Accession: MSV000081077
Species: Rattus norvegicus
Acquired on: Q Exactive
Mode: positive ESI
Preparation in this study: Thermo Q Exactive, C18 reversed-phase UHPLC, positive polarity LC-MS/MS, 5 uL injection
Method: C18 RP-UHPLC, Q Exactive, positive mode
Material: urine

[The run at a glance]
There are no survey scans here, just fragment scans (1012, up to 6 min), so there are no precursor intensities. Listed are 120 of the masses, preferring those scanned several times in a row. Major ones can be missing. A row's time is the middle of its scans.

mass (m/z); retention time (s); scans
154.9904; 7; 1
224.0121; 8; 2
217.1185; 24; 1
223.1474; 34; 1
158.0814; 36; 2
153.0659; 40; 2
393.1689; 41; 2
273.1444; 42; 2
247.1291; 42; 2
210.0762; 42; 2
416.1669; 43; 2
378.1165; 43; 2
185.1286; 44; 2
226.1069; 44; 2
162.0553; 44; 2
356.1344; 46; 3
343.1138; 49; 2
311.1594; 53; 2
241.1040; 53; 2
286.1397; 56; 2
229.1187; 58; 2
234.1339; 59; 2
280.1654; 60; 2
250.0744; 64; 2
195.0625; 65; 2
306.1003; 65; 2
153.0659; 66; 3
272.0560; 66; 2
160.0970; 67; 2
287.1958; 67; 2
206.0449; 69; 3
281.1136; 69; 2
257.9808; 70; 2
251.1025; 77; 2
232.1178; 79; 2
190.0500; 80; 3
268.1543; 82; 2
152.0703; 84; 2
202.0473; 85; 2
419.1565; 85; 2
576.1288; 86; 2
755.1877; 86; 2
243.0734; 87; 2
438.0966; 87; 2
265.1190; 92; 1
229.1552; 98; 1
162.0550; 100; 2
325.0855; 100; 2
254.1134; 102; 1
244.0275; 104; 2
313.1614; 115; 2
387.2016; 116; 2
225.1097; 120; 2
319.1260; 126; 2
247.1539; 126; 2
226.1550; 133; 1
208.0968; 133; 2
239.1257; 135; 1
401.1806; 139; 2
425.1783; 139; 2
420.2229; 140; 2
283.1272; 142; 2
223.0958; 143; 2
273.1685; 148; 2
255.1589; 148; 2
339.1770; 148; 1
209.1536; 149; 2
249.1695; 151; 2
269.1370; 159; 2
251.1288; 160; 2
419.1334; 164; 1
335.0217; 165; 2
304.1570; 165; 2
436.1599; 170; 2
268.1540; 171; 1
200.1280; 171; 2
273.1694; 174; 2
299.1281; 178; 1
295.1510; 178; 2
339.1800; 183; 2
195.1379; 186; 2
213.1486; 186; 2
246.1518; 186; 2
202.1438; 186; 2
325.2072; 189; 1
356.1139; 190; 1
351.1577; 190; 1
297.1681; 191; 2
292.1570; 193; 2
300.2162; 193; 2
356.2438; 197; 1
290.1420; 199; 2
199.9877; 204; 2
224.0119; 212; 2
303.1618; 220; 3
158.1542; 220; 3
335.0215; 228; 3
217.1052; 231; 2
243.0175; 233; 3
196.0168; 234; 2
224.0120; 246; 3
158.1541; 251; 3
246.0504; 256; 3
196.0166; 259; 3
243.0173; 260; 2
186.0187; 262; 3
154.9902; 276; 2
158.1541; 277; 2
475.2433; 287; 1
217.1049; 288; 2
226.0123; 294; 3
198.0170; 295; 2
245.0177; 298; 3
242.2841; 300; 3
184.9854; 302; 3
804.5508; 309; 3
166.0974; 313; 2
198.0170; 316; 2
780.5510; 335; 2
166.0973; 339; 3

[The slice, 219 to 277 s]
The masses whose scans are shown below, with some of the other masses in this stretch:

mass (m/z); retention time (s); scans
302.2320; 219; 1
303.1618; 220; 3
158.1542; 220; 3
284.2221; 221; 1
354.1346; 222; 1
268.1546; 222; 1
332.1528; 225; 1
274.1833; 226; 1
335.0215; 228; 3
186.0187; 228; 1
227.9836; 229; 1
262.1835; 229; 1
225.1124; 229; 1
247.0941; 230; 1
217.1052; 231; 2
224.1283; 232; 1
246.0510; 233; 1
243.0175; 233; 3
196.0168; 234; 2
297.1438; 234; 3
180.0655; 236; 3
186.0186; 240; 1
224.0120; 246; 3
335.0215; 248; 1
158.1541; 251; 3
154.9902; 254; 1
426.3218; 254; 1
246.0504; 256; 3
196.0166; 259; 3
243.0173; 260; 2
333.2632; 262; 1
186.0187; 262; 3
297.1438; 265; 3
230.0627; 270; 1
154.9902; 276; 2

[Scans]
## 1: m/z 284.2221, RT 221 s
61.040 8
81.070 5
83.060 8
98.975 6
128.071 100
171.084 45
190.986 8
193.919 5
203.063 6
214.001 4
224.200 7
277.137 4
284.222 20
Tentative composition C16H30NO3+. (p = 0.66).
Peak formulas, by exact mass: 284.222 precursor; 224.200 C14H26NO+; 128.071 C6H10NO2+; 81.070 C6H9+
Structure candidates for C16H29NO3 [M+H]+, most likely first: CC1CCC(C(C)C)C(OC(=O)CCC(=O)N(C)C)C1, p=12%; none of these, p=88%

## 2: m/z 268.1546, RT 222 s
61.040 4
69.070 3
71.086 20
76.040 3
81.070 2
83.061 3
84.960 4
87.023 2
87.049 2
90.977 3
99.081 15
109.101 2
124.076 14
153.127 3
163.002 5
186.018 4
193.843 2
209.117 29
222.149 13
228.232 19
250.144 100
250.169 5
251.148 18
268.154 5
Composition C14H22NO4+; not identified further. (p = 0.97).
Peak formulas, by exact mass: 268.154 precursor; 250.144 C14H20NO3+; 222.149 C13H20NO2+; 209.117 C12H17O3+; 124.076 C7H10NO+; 99.081 C6H11O+; 71.086 C5H11+
Structure candidates for C14H21NO4 [M+H]+, most likely first: O=C(O)CCCCCN1C(=O)C2CCCCC2C1=O, p=14%; none of these, p=86%

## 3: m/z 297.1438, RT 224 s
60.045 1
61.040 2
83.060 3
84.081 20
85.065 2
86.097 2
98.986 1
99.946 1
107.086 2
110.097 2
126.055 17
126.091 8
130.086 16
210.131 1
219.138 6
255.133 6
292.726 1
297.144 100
Ion C14H21N2O5+, likely [M+H]+ of C14H20N2O5; structure open. (p = 0.95). Likely class: Carboxylic acids and derivatives.
Peak formulas, by exact mass: 297.144 precursor; 255.133 C12H19N2O4+; 130.086 C6H12NO2+; 126.091 C7H12NO+; 126.055 C6H8NO2+; 110.097 C7H12N+; 107.086 C8H11+; 86.097 C5H12N+; 85.065 C5H9O+; 84.081 C5H10N+; 83.060 C4H7N2+; 60.045 C2H6NO+
Structure candidates, most likely first: CC(=O)NC(CCCCn1ccc(=O)c(O)c1C)C(=O)O as [M+H]+ (in silico), p=7%; CC(=O)NC(CCCC[n+]1cc(O)cc(CO)c1)C(=O)O as [M]+, p=6%; CC(=O)NC(CCCCn1cc(O)c(=O)cc1C)C(=O)O as [M+H]+ (in silico), p=5%; none of these, p=82%

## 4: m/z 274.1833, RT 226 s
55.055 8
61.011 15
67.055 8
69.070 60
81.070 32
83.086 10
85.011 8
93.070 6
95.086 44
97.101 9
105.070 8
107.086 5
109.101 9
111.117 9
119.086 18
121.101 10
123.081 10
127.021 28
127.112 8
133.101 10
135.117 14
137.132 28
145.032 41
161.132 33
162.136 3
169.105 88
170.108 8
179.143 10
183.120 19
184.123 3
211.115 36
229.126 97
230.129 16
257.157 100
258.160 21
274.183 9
Composition C14H28NO2S+; not identified further. (p = 0.93).
Peak formulas, by exact mass: 274.183 precursor; 257.157 C14H25O2S+; 229.126 C12H21O2S+; 211.115 C12H19OS+; 183.120 C11H19S+; 179.143 C12H19O+; 169.105 C10H17S+; 161.132 C12H17+; 145.032 C6H9O2S+; 137.132 C10H17+; 135.117 C10H15+; 133.101 C10H13+; 127.112 C8H15O+; 127.021 C6H7OS+; 123.081 C8H11O+; 121.101 C9H13+; 119.086 C9H11+; 111.117 C8H15+; 109.101 C8H13+; 107.086 C8H11+; 105.070 C8H9+; 97.101 C7H13+; 95.086 C7H11+; 93.070 C7H9+; 85.011 C4H5S+; 83.086 C6H11+; 81.070 C6H9+; 69.070 C5H9+; 67.055 C5H7+; 61.011 C2H5S+; 55.055 C4H7+

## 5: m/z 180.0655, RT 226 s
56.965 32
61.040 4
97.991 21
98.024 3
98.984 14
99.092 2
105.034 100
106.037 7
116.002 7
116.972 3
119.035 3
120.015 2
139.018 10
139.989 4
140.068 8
Composition C9H10NO3+; not identified further. (p = 0.98). Likely class: Benzene and substituted derivatives.
Peak formulas, by exact mass: 105.034 C7H5O+

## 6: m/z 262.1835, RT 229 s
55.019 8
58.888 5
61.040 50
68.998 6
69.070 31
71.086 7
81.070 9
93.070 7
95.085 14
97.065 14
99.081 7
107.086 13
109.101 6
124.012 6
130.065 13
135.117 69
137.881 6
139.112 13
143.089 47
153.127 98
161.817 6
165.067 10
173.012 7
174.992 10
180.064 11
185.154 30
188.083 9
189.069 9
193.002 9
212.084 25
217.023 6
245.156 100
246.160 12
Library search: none. Formula candidates: C13H28NO2S+ 0.77. The first would be C13H27NO2S as [M+H]+. If C13H28NO2S+: peaks explained: 245.156 C13H25O2S+, 185.154 C11H21O2+, 153.127 C10H17O+, 143.089 C8H15S+, 139.112 C9H15O+, 135.117 C10H15+, 109.101 C8H13+, 107.086 C8H11+, 99.081 C6H11O+, 97.065 C6H9O+, 95.085 C7H11+, 93.070 C7H9+, 81.070 C6H9+, 71.086 C5H11+, 69.070 C5H9+, 55.019 C3H3O+. Losses from the precursor: NH3 to 245.156.

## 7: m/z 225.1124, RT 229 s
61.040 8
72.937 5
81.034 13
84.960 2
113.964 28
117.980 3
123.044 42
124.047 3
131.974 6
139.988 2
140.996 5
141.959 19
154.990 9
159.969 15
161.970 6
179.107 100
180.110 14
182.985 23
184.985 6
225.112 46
Ion C12H17O4+, likely [M+H]+ of C12H16O4; structure open. (p = 0.98).
Peak formulas, by exact mass: 225.112 precursor; 179.107 C11H15O2+; 123.044 C7H7O2+; 81.034 C5H5O+

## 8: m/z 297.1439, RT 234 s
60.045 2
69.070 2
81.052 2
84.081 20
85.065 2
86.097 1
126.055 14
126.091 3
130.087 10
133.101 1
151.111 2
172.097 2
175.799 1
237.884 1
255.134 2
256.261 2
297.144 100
Ion C14H21N2O5+, likely [M+H]+ of C14H20N2O5; structure open. (p = 0.92). Likely class: Carboxylic acids and derivatives.
Peak formulas, by exact mass: 297.144 precursor; 255.134 C12H19N2O4+; 172.097 C8H14NO3+; 151.111 C10H15O+; 133.101 C10H13+; 130.087 C6H12NO2+; 126.091 C7H12NO+; 126.055 C6H8NO2+; 86.097 C5H12N+; 85.065 C5H9O+; 84.081 C5H10N+; 69.070 C5H9+; 60.045 C2H6NO+
Structure candidates for C14H20N2O5 [M+H]+, most likely first: CC(=O)NC(CCCCn1cc(O)c(=O)cc1C)C(=O)O (in silico), p=10%; CC(=O)NC(CCCCn1ccc(=O)c(O)c1C)C(=O)O (in silico), p=7%; none of these, p=83%

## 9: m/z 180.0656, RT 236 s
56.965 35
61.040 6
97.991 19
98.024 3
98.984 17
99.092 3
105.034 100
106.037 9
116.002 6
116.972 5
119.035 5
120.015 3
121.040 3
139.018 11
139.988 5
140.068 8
Composition C9H10NO3+; not identified further. (p = 0.98). Likely class: Benzene and substituted derivatives.
Peak formulas, by exact mass: 105.034 C7H5O+

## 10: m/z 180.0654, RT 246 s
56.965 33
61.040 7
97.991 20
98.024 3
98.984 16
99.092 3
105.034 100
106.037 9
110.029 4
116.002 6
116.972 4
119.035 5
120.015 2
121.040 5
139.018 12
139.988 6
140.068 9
Composition C9H10NO3+; not identified further. (p = 0.98). Likely class: Benzene and substituted derivatives.
Peak formulas, by exact mass: 105.034 C7H5O+

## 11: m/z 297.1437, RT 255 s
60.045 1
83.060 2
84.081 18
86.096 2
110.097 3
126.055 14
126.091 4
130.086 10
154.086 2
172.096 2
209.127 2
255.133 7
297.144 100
Ion C14H21N2O5+, likely [M+H]+ of C14H20N2O5; structure open. (p = 0.96). Likely class: Carboxylic acids and derivatives.
Peak formulas, by exact mass: 297.144 precursor; 255.133 C12H19N2O4+; 209.127 C11H17N2O2+; 154.086 C8H12NO2+; 130.086 C6H12NO2+; 126.091 C7H12NO+; 126.055 C6H8NO2+; 110.097 C7H12N+; 86.096 C5H12N+; 84.081 C5H10N+; 83.060 C4H7N2+; 60.045 C2H6NO+
Structure candidates, most likely first: CC(=O)NC(CCCCn1ccc(=O)c(O)c1C)C(=O)O as [M+H]+ (in silico), p=7%; CC(=O)NC(CCCC[n+]1cc(O)cc(CO)c1)C(=O)O as [M]+, p=6%; CC(=O)NC(CCCCn1cc(O)c(=O)cc1C)C(=O)O as [M+H]+ (in silico), p=5%; none of these, p=82%

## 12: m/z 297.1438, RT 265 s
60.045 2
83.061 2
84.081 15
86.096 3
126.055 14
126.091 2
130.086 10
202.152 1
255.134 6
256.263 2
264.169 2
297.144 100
Ion C14H21N2O5+, likely [M+H]+ of C14H20N2O5; structure open. (p = 0.96). Likely class: Carboxylic acids and derivatives.
Peak formulas, by exact mass: 297.144 precursor; 255.134 C12H19N2O4+; 130.086 C6H12NO2+; 126.091 C7H12NO+; 126.055 C6H8NO2+; 86.096 C5H12N+; 84.081 C5H10N+; 83.061 C4H7N2+; 60.045 C2H6NO+
Structure candidates, most likely first: CC(=O)NC(CCCCn1ccc(=O)c(O)c1C)C(=O)O as [M+H]+ (in silico), p=7%; CC(=O)NC(CCCC[n+]1cc(O)cc(CO)c1)C(=O)O as [M]+, p=6%; CC(=O)NC(CCCCn1cc(O)c(=O)cc1C)C(=O)O as [M+H]+ (in silico), p=5%; none of these, p=82%

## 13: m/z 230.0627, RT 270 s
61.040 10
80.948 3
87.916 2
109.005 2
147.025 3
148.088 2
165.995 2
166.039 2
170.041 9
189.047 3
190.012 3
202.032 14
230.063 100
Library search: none. No confident formula. Losses from the precursor: C2H4 to 202.032, C2H4O2 to 170.041.

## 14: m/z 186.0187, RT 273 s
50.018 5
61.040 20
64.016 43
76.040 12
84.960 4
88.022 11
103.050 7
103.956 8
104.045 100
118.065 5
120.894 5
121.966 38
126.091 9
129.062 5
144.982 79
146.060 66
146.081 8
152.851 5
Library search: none. No confident formula. Small ions: 76.040 C2H6NO2+.

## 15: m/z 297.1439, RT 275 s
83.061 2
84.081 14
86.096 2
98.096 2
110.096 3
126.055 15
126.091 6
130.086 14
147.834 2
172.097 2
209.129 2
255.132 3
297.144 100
Ion C14H21N2O5+, likely [M+H]+ of C14H20N2O5; structure open. (p = 0.96). Likely class: Carboxylic acids and derivatives.
Peak formulas, by exact mass: 297.144 precursor; 209.129 C11H17N2O2+; 172.097 C8H14NO3+; 130.086 C6H12NO2+; 126.091 C7H12NO+; 126.055 C6H8NO2+; 110.096 C7H12N+; 98.096 C6H12N+; 86.096 C5H12N+; 84.081 C5H10N+; 83.061 C4H7N2+
Structure candidates, most likely first: CC(=O)NC(CCCCn1ccc(=O)c(O)c1C)C(=O)O as [M+H]+ (in silico), p=7%; CC(=O)NC(CCCC[n+]1cc(O)cc(CO)c1)C(=O)O as [M]+, p=6%; CC(=O)NC(CCCCn1cc(O)c(=O)cc1C)C(=O)O as [M+H]+ (in silico), p=5%; none of these, p=82%

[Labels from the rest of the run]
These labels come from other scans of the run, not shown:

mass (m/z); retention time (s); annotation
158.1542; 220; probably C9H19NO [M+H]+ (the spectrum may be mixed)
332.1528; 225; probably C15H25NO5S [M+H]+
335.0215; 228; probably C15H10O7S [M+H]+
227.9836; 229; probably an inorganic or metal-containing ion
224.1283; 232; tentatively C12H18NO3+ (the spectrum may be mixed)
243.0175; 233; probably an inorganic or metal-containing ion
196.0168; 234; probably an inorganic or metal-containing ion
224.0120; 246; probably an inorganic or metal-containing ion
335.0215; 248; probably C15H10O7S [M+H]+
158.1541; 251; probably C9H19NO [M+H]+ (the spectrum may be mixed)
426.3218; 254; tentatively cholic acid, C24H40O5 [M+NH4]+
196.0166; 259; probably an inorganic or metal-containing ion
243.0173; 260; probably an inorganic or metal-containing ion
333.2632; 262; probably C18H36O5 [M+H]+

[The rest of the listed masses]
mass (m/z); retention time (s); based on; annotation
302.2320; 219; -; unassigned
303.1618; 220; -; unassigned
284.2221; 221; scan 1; tentatively C16H30NO3+
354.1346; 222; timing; probably [M+Na]+ of the molecule that gives 332.1528 (C15H25NO5S)
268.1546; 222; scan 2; C14H22NO4+
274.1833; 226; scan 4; C14H28NO2S+
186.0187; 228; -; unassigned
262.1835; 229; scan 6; unassigned
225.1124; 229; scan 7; probably C12H16O4 [M+H]+
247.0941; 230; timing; probably [M+Na]+ of the molecule that gives 225.1124 (C12H16O4)
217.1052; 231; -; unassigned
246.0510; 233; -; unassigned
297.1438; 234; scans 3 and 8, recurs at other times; probably C14H20N2O5 [M+H]+ (perhaps background, or a peak's tail)
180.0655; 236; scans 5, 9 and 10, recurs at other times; C9H10NO3+ (perhaps background, or a peak's tail)
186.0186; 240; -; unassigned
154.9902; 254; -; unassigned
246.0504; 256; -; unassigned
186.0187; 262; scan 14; unassigned
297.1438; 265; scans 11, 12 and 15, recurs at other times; probably C14H20N2O5 [M+H]+ (perhaps background, or a peak's tail)
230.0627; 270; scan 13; unassigned
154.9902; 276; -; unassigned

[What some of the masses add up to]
- At 225 s, 2 masses probably come from one molecule, C15H25NO5S: 332.1528 [M+H]+ and 354.1346 [M+Na]+.
- At 229 s, 2 masses probably come from one molecule, C12H16O4: 225.1124 [M+H]+ and 247.0941 [M+Na]+.